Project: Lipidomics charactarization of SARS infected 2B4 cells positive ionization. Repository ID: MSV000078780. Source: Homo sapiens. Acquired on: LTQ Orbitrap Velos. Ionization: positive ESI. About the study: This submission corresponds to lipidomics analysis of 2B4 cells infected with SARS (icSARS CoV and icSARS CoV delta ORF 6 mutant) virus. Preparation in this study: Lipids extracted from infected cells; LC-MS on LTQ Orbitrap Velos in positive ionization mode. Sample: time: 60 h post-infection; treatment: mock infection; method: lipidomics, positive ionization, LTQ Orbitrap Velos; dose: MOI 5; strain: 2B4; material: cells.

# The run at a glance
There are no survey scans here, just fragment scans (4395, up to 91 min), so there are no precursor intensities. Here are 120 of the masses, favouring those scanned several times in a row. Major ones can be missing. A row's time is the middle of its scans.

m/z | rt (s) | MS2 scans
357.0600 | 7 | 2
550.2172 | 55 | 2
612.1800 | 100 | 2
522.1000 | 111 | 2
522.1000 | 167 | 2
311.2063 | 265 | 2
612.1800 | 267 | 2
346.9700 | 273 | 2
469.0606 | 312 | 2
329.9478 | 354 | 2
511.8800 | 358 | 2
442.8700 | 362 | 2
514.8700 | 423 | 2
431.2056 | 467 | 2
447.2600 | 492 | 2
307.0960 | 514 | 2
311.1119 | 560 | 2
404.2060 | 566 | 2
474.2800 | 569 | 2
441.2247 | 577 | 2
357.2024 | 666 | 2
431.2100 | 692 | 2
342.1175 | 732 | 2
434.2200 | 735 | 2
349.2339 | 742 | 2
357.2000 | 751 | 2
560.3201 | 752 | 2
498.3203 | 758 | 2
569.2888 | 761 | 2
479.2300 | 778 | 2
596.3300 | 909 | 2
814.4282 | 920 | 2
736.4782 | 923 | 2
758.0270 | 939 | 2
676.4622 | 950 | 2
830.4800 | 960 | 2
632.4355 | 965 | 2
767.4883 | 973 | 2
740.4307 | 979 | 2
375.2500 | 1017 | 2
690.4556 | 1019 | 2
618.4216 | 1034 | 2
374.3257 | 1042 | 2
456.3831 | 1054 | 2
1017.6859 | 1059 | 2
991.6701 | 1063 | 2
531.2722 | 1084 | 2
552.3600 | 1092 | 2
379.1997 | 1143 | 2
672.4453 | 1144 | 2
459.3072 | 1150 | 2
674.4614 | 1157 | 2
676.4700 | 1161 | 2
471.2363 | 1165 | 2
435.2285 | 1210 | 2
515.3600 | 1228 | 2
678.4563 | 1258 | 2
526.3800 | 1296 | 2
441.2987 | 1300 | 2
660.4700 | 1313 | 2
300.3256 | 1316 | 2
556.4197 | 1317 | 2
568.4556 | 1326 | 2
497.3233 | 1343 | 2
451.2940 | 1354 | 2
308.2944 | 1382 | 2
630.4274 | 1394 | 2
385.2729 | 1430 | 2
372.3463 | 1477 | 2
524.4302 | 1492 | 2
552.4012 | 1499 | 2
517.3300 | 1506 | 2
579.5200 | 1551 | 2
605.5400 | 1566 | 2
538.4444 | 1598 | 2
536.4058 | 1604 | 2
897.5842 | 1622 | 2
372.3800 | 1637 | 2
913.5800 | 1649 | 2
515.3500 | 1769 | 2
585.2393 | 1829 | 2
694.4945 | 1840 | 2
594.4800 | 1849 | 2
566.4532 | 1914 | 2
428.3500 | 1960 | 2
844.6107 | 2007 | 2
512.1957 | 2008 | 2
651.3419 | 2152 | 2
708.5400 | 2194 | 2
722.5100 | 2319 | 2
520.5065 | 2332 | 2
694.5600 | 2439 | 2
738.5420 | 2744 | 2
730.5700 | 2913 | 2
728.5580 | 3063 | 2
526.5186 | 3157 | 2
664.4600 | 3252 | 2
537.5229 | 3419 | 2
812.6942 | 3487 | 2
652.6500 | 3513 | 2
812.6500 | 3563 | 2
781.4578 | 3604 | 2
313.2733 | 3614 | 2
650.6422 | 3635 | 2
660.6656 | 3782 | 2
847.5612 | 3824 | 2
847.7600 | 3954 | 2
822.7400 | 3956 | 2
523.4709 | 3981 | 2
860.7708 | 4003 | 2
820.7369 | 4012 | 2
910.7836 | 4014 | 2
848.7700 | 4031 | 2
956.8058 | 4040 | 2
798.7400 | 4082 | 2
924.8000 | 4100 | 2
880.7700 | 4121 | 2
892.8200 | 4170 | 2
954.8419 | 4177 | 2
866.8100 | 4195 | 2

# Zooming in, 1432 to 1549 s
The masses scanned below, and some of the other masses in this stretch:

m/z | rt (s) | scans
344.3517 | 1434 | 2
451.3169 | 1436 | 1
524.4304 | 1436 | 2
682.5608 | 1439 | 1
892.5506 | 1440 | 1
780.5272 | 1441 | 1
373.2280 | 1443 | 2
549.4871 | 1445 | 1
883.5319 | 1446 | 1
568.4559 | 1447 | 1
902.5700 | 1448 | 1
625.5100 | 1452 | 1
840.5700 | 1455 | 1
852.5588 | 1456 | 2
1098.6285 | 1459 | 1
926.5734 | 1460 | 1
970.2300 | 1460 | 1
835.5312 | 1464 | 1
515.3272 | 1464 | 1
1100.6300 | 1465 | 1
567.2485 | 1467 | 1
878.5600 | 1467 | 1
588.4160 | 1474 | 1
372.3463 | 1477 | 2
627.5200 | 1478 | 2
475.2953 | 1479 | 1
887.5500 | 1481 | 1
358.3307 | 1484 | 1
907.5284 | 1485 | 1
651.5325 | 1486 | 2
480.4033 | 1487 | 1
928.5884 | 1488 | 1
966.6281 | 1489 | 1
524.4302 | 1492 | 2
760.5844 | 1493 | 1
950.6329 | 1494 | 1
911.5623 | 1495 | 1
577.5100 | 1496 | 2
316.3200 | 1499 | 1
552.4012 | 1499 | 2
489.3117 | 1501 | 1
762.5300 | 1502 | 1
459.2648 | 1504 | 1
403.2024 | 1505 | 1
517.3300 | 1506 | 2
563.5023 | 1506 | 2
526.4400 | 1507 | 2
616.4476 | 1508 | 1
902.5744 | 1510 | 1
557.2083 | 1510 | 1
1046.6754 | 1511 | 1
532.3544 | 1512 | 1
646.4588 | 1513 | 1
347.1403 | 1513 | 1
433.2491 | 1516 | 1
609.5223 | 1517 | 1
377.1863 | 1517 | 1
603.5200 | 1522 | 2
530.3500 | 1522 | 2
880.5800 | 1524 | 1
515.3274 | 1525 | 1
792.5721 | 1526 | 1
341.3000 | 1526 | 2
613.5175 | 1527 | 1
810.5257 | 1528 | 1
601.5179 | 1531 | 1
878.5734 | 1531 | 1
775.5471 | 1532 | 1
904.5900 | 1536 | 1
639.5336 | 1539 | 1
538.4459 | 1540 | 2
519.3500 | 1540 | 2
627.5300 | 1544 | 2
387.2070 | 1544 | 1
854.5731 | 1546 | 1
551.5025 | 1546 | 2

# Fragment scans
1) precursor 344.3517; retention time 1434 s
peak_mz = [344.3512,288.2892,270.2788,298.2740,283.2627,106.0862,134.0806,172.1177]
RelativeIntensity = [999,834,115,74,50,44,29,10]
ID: The ion is C21H46NO2+.
Fragment ions: 270.2788 C17H36NO+; 288.2892 C17H38NO2+; 344.3512 C21H46NO2+ precursor

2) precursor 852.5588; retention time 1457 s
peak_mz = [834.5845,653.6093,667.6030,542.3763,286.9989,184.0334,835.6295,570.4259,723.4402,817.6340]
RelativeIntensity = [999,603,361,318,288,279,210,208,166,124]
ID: Tentative composition C43H83NO13P+. A better scan would help confirm this.

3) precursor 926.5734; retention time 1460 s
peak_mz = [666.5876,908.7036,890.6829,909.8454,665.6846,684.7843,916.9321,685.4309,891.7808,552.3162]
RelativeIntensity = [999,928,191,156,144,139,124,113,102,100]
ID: Tentative composition C49H85NO13P+. A better scan would help confirm this. Much of the strong signal is not assigned to this ion.

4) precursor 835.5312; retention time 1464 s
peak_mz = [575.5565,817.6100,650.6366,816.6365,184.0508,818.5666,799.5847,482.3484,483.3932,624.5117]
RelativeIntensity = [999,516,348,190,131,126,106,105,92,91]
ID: Tentative composition C43H80O13P+. A better scan would help confirm this. Much of the strong signal is not assigned to this ion.

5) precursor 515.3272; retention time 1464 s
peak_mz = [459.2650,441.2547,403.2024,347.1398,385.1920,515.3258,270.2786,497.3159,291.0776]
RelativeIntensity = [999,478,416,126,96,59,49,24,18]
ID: Tentative composition C31H48O4P+.
Fragment ions: 347.1398 C19H24O4P+; 385.1920 C23H30O3P+; 403.2024 C23H32O4P+; 441.2547 C27H38O3P+; 459.2650 C27H40O4P+; 515.3258 C31H48O4P+ precursor

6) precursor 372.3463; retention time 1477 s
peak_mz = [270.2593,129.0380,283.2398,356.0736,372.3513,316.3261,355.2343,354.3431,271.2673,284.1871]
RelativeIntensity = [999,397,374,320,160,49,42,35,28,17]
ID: Tentative composition C22H46NO3+. A better scan would help confirm this. Much of the strong signal is not assigned to this ion.

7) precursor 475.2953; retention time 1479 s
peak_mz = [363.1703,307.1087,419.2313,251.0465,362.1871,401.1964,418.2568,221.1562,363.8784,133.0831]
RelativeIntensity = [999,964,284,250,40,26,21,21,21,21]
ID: Tentative composition C28H44O4P+. This spectrum alone may not be enough to confirm it.
Ranked candidates for C28H43O4P [M+H]+: bis(2,4-ditert-butylphenyl) hydrogen phosphate, CC(C)(C)c1ccc(OP(=O)(O)Oc2ccc(C(C)(C)C)cc2C(C)(C)C)c(C(C)(C)C)c1 (19%); bis(3,5-ditert-butyl-4-hydroxyphenyl)phosphinic acid, CC(C)(C)c1cc(P(=O)(O)c2cc(C(C)(C)C)c(O)c(C(C)(C)C)c2)cc(C(C)(C)C)c1O (3%); CC(C)(C)c1cc(-c2cc(C(C)(C)C)cc(C(C)(C)C)c2OP(O)O)c(O)c(C(C)(C)C)c1 (3%); bis(3,5-ditert-butylphenyl) hydrogen phosphate, CC(C)(C)c1cc(OP(=O)(O)Oc2cc(C(C)(C)C)cc(C(C)(C)C)c2)cc(C(C)(C)C)c1 (3%); none of these (72%)
Fragment ions: 251.0465 C12H12O4P+; 307.1087 C16H20O4P+; 363.1703 C20H28O4P+

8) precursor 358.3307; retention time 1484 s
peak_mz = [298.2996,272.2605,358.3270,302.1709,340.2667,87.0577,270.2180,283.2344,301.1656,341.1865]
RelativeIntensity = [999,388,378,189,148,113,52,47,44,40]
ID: Tentative composition C21H44NO3+. A better scan would help confirm this. Much of the strong signal is not assigned to this ion.

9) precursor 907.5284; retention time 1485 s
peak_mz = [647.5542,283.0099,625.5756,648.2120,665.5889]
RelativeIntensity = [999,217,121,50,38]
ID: Probably PI 40:8, C49H79O13P, as [M+H]+. A better scan would help confirm this.

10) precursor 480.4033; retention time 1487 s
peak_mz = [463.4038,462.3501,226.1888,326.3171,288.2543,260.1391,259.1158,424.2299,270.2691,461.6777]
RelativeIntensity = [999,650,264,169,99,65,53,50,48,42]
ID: Tentative composition C29H54NO4+. A better scan would help confirm this.
Fragment ions: 288.2543 C16H34NO3+; 463.4038 C29H53NO3+•

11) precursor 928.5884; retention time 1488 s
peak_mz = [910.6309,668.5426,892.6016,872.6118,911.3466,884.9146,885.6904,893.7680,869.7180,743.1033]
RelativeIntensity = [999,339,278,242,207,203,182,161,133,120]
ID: Tentative composition C49H87NO13P+. Much of the strong signal is not assigned to this ion.

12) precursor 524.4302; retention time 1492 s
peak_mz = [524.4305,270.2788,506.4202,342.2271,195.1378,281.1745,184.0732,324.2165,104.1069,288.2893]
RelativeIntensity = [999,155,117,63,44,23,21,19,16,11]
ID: Tentative composition C31H58NO5+.
Fragment ions: 104.1069 C5H14NO+; 195.1378 C12H19O2+; 270.2788 C17H36NO+; 281.1745 C16H25O4+; 288.2893 C17H38NO2+; 324.2165 C18H30NO4+; 342.2271 C18H32NO5+; 506.4202 C31H56NO4+; 524.4305 C31H58NO5+ precursor

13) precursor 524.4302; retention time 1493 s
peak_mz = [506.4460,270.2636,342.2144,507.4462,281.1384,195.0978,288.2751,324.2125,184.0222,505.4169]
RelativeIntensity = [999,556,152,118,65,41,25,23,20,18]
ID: Tentative composition C31H58NO5+. A better scan would help confirm this. Much of the strong signal is not assigned to this ion.

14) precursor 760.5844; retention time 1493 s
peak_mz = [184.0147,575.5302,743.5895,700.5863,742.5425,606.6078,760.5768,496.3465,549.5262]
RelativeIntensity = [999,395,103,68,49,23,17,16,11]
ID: Tentative composition C42H83NO8P+. A better scan would help confirm this.
Fragment ions: 184.0147 C7H7NO3P+; 760.5768 C42H83NO8P+ precursor

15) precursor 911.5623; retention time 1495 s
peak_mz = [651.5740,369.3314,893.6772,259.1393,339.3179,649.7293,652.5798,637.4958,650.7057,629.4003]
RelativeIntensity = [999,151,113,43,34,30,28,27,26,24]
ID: Tentative composition C49H84O13P+. A better scan would help confirm this.

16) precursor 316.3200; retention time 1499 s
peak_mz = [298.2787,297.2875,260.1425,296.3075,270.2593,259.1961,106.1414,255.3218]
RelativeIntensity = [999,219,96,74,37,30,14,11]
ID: The ion is C19H42NO2+. A better scan would help confirm this. Much of the strong signal is not assigned to this ion.

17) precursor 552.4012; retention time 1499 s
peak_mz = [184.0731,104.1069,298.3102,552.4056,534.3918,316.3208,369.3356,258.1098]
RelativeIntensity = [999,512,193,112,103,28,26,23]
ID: Fragments are those of a lysophosphatidylcholine. Mass fits LPC 20:0, C28H58NO7P, as [M+H]+. Branching and the place of the chain on the backbone are not determined.
Fragment ions: 104.1069 C5H14NO+; 184.0731 C5H15NO4P+; 298.3102 C19H40NO+; 534.3918 C28H57NO6P+; 552.4056 C28H59NO7P+ precursor

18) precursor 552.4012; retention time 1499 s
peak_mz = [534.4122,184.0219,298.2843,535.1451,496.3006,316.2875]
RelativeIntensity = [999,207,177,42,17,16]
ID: The ion is C28H59NO7P+. A better scan would help confirm this. Much of the strong signal is not assigned to this ion.

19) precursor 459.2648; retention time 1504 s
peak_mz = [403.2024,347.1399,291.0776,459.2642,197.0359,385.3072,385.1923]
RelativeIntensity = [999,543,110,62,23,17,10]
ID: Tentative composition C27H40O4P+.
Fragment ions: 291.0776 C15H16O4P+; 347.1399 C19H24O4P+; 403.2024 C23H32O4P+; 459.2642 C27H40O4P+ precursor

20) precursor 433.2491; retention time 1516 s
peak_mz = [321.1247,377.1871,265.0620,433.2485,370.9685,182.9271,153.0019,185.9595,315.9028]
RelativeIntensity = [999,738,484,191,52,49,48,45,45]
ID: Ion C25H38O4P+, likely [M+H]+ of C25H37O4P; structure open.
Fragment ions: 265.0620 C13H14O4P+; 321.1247 C17H22O4P+; 377.1871 C21H30O4P+; 433.2485 C25H38O4P+ precursor

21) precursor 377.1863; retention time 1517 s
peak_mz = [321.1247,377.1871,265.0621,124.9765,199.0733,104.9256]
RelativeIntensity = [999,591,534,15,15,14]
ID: Tentative composition C21H30O4P+. Class: Organic phosphoric acids and derivatives.
Ranked candidates for C21H29O4P [M+H]+: bis(4-tert-butylphenyl) methyl phosphate, COP(=O)(Oc1ccc(C(C)(C)C)cc1)Oc1ccc(C(C)(C)C)cc1 (21%); bis(2-tert-butylphenyl) methyl phosphate, COP(=O)(Oc1ccccc1C(C)(C)C)Oc1ccccc1C(C)(C)C (4%); none of these (75%)
Fragment ions: 265.0621 C13H14O4P+; 321.1247 C17H22O4P+; 377.1871 C21H30O4P+ precursor

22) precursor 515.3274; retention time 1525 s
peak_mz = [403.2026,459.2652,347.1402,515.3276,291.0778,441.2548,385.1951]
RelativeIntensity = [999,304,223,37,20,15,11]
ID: Ion C31H48O4P+, likely [M+H]+ of C31H47O4P; structure open.
Fragment ions: 347.1402 C19H24O4P+; 403.2026 C23H32O4P+; 459.2652 C27H40O4P+; 515.3276 C31H48O4P+ precursor

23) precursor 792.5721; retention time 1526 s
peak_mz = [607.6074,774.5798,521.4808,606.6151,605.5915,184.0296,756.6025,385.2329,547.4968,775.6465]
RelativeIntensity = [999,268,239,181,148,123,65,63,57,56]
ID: Tentative composition C42H83NO10P+.

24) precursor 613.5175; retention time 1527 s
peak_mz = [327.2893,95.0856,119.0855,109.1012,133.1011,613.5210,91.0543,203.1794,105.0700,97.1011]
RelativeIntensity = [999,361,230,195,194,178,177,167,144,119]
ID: Tentative composition C40H69O4+.
Fragment ions: 91.0543 C7H7+; 95.0856 C7H11+; 97.1011 C7H13+; 105.0700 C8H9+; 109.1012 C8H13+; 119.0855 C9H11+; 133.1011 C10H13+; 203.1794 C15H23+; 327.2893 C20H39O3+; 613.5210 C40H69O4+ precursor

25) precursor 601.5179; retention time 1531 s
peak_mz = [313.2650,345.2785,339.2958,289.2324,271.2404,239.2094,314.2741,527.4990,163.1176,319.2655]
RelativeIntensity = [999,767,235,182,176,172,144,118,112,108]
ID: Tentative composition C39H69O4+. Much of the strong signal is not assigned to this ion.

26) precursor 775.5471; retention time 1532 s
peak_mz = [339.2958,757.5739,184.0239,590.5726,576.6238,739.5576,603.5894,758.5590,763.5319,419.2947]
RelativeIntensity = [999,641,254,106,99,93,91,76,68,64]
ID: Tentative composition C42H80O10P+. Much of the strong signal is not assigned to this ion.

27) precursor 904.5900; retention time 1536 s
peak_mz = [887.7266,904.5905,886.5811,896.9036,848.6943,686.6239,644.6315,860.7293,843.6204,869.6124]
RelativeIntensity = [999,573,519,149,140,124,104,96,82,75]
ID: Tentative composition C47H87NO13P+. A better scan would help confirm this.

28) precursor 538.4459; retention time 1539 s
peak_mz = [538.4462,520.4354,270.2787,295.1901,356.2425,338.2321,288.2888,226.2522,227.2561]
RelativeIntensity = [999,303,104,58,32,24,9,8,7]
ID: Tentative composition C32H60NO5+.
Fragment ions: 270.2787 C17H36NO+; 295.1901 C17H27O4+; 338.2321 C19H32NO4+; 356.2425 C19H34NO5+; 520.4354 C32H58NO4+; 538.4462 C32H60NO5+ precursor

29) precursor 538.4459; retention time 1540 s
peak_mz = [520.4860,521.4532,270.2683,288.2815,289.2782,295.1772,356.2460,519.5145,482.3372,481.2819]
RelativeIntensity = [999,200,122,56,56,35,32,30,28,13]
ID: Tentative composition C32H60NO5+. A better scan would help confirm this. Much of the strong signal is not assigned to this ion.

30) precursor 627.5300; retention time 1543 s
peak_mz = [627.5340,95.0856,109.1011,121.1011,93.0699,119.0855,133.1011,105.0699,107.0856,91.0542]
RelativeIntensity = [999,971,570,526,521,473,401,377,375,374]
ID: Ion C41H71O4+, likely [M+H-H2O]+ of C41H72O5; structure open. Class: Glycerolipids.
Fragment ions: 91.0542 C7H7+; 93.0699 C7H9+; 95.0856 C7H11+; 105.0699 C8H9+; 107.0856 C8H11+; 109.1011 C8H13+; 119.0855 C9H11+; 121.1011 C9H13+; 133.1011 C10H13+; 627.5340 C41H71O4+ precursor

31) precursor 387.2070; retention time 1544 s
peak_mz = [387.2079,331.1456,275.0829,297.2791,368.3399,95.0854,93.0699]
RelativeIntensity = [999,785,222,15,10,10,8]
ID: Ion C24H32ClO2+, likely [M+H]+ of C24H31ClO2; structure open. A better scan would help confirm this.
Ranked candidates for C24H31ClO2 [M+H]+: CC(C)(C)C1=CC(=C2C=C(C(C)(C)C)C(=O)C(C(C)(C)C)=C2)C=C(Cl)C1=O (31%); none of these (69%)
Fragment ions: 275.0829 C16H16ClO2+; 331.1456 C20H24ClO2+; 387.2079 C24H32ClO2+ precursor

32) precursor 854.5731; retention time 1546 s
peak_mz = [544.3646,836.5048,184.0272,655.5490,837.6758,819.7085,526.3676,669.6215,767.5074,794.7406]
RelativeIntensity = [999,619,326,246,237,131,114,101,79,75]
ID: Tentative composition C43H85NO13P+. A better scan would help confirm this.

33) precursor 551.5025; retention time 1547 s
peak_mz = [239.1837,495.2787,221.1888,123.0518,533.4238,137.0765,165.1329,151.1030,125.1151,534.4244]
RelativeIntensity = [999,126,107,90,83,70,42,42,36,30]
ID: The ion is C35H67O4+. A better scan would help confirm this.

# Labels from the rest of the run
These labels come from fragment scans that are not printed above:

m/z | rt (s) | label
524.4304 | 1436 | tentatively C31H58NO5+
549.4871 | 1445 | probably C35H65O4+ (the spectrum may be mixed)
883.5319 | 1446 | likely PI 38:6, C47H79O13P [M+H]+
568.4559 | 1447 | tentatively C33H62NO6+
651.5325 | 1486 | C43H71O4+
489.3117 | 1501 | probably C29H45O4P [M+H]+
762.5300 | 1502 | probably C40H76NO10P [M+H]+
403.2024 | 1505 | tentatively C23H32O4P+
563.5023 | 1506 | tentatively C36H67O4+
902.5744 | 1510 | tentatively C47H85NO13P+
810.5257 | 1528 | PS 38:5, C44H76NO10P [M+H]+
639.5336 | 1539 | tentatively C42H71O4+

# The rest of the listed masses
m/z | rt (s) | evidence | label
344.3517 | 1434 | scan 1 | C21H46NO2+
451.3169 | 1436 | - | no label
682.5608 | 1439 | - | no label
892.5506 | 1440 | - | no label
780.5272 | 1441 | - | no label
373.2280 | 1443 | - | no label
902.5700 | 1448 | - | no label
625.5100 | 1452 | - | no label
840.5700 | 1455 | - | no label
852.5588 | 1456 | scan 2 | tentatively C43H83NO13P+
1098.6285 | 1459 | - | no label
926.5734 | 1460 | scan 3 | tentatively C49H85NO13P+ (the spectrum may be mixed)
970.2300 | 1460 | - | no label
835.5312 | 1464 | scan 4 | tentatively C43H80O13P+ (the spectrum may be mixed)
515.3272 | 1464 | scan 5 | tentatively C31H48O4P+
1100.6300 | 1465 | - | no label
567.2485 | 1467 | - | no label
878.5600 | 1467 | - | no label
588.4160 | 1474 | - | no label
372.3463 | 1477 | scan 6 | tentatively C22H46NO3+ (the spectrum may be mixed)
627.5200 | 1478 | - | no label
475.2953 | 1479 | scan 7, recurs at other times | tentatively C28H44O4P+ (perhaps background, or a peak's tail)
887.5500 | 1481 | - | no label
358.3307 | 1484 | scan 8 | tentatively C21H44NO3+ (the spectrum may be mixed)
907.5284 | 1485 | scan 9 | likely PI 40:8, C49H79O13P [M+H]+
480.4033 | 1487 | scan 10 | tentatively C29H54NO4+
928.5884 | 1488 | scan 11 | tentatively C49H87NO13P+ (the spectrum may be mixed)
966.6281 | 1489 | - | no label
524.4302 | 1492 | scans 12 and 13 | tentatively C31H58NO5+
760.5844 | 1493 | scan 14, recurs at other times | tentatively C42H83NO8P+ (perhaps background, or a peak's tail)
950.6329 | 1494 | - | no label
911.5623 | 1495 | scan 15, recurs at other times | tentatively C49H84O13P+ (perhaps background, or a peak's tail)
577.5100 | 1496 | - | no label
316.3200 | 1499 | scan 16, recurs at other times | probably C19H42NO2+ (the spectrum may be mixed) (perhaps background, or a peak's tail)
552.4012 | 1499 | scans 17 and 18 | LPC 20:0, C28H58NO7P [M+H]+
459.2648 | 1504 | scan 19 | tentatively C27H40O4P+
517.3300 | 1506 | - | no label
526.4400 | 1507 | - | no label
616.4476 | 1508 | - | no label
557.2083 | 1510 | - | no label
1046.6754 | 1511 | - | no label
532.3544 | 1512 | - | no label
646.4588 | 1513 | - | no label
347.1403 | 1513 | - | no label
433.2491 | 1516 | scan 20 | probably C25H37O4P [M+H]+
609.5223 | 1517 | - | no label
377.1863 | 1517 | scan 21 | tentatively C21H30O4P+
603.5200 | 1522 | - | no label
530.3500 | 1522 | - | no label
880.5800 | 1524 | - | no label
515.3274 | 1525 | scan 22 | probably C31H47O4P [M+H]+
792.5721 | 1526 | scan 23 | tentatively C42H83NO10P+
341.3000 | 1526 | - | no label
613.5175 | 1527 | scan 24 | tentatively C40H69O4+
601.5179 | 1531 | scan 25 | tentatively C39H69O4+ (the spectrum may be mixed)
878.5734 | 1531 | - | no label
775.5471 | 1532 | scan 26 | tentatively C42H80O10P+ (the spectrum may be mixed)
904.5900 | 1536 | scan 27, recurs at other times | tentatively C47H87NO13P+ (perhaps background, or a peak's tail)
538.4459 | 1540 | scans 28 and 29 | tentatively C32H60NO5+
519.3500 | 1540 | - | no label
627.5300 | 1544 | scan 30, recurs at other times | probably C41H72O5 [M+H-H2O]+ (perhaps background, or a peak's tail)
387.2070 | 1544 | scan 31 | probably C24H31ClO2 [M+H]+
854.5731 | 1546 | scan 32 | tentatively C43H85NO13P+
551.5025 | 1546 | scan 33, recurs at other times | probably C35H67O4+ (perhaps background, or a peak's tail)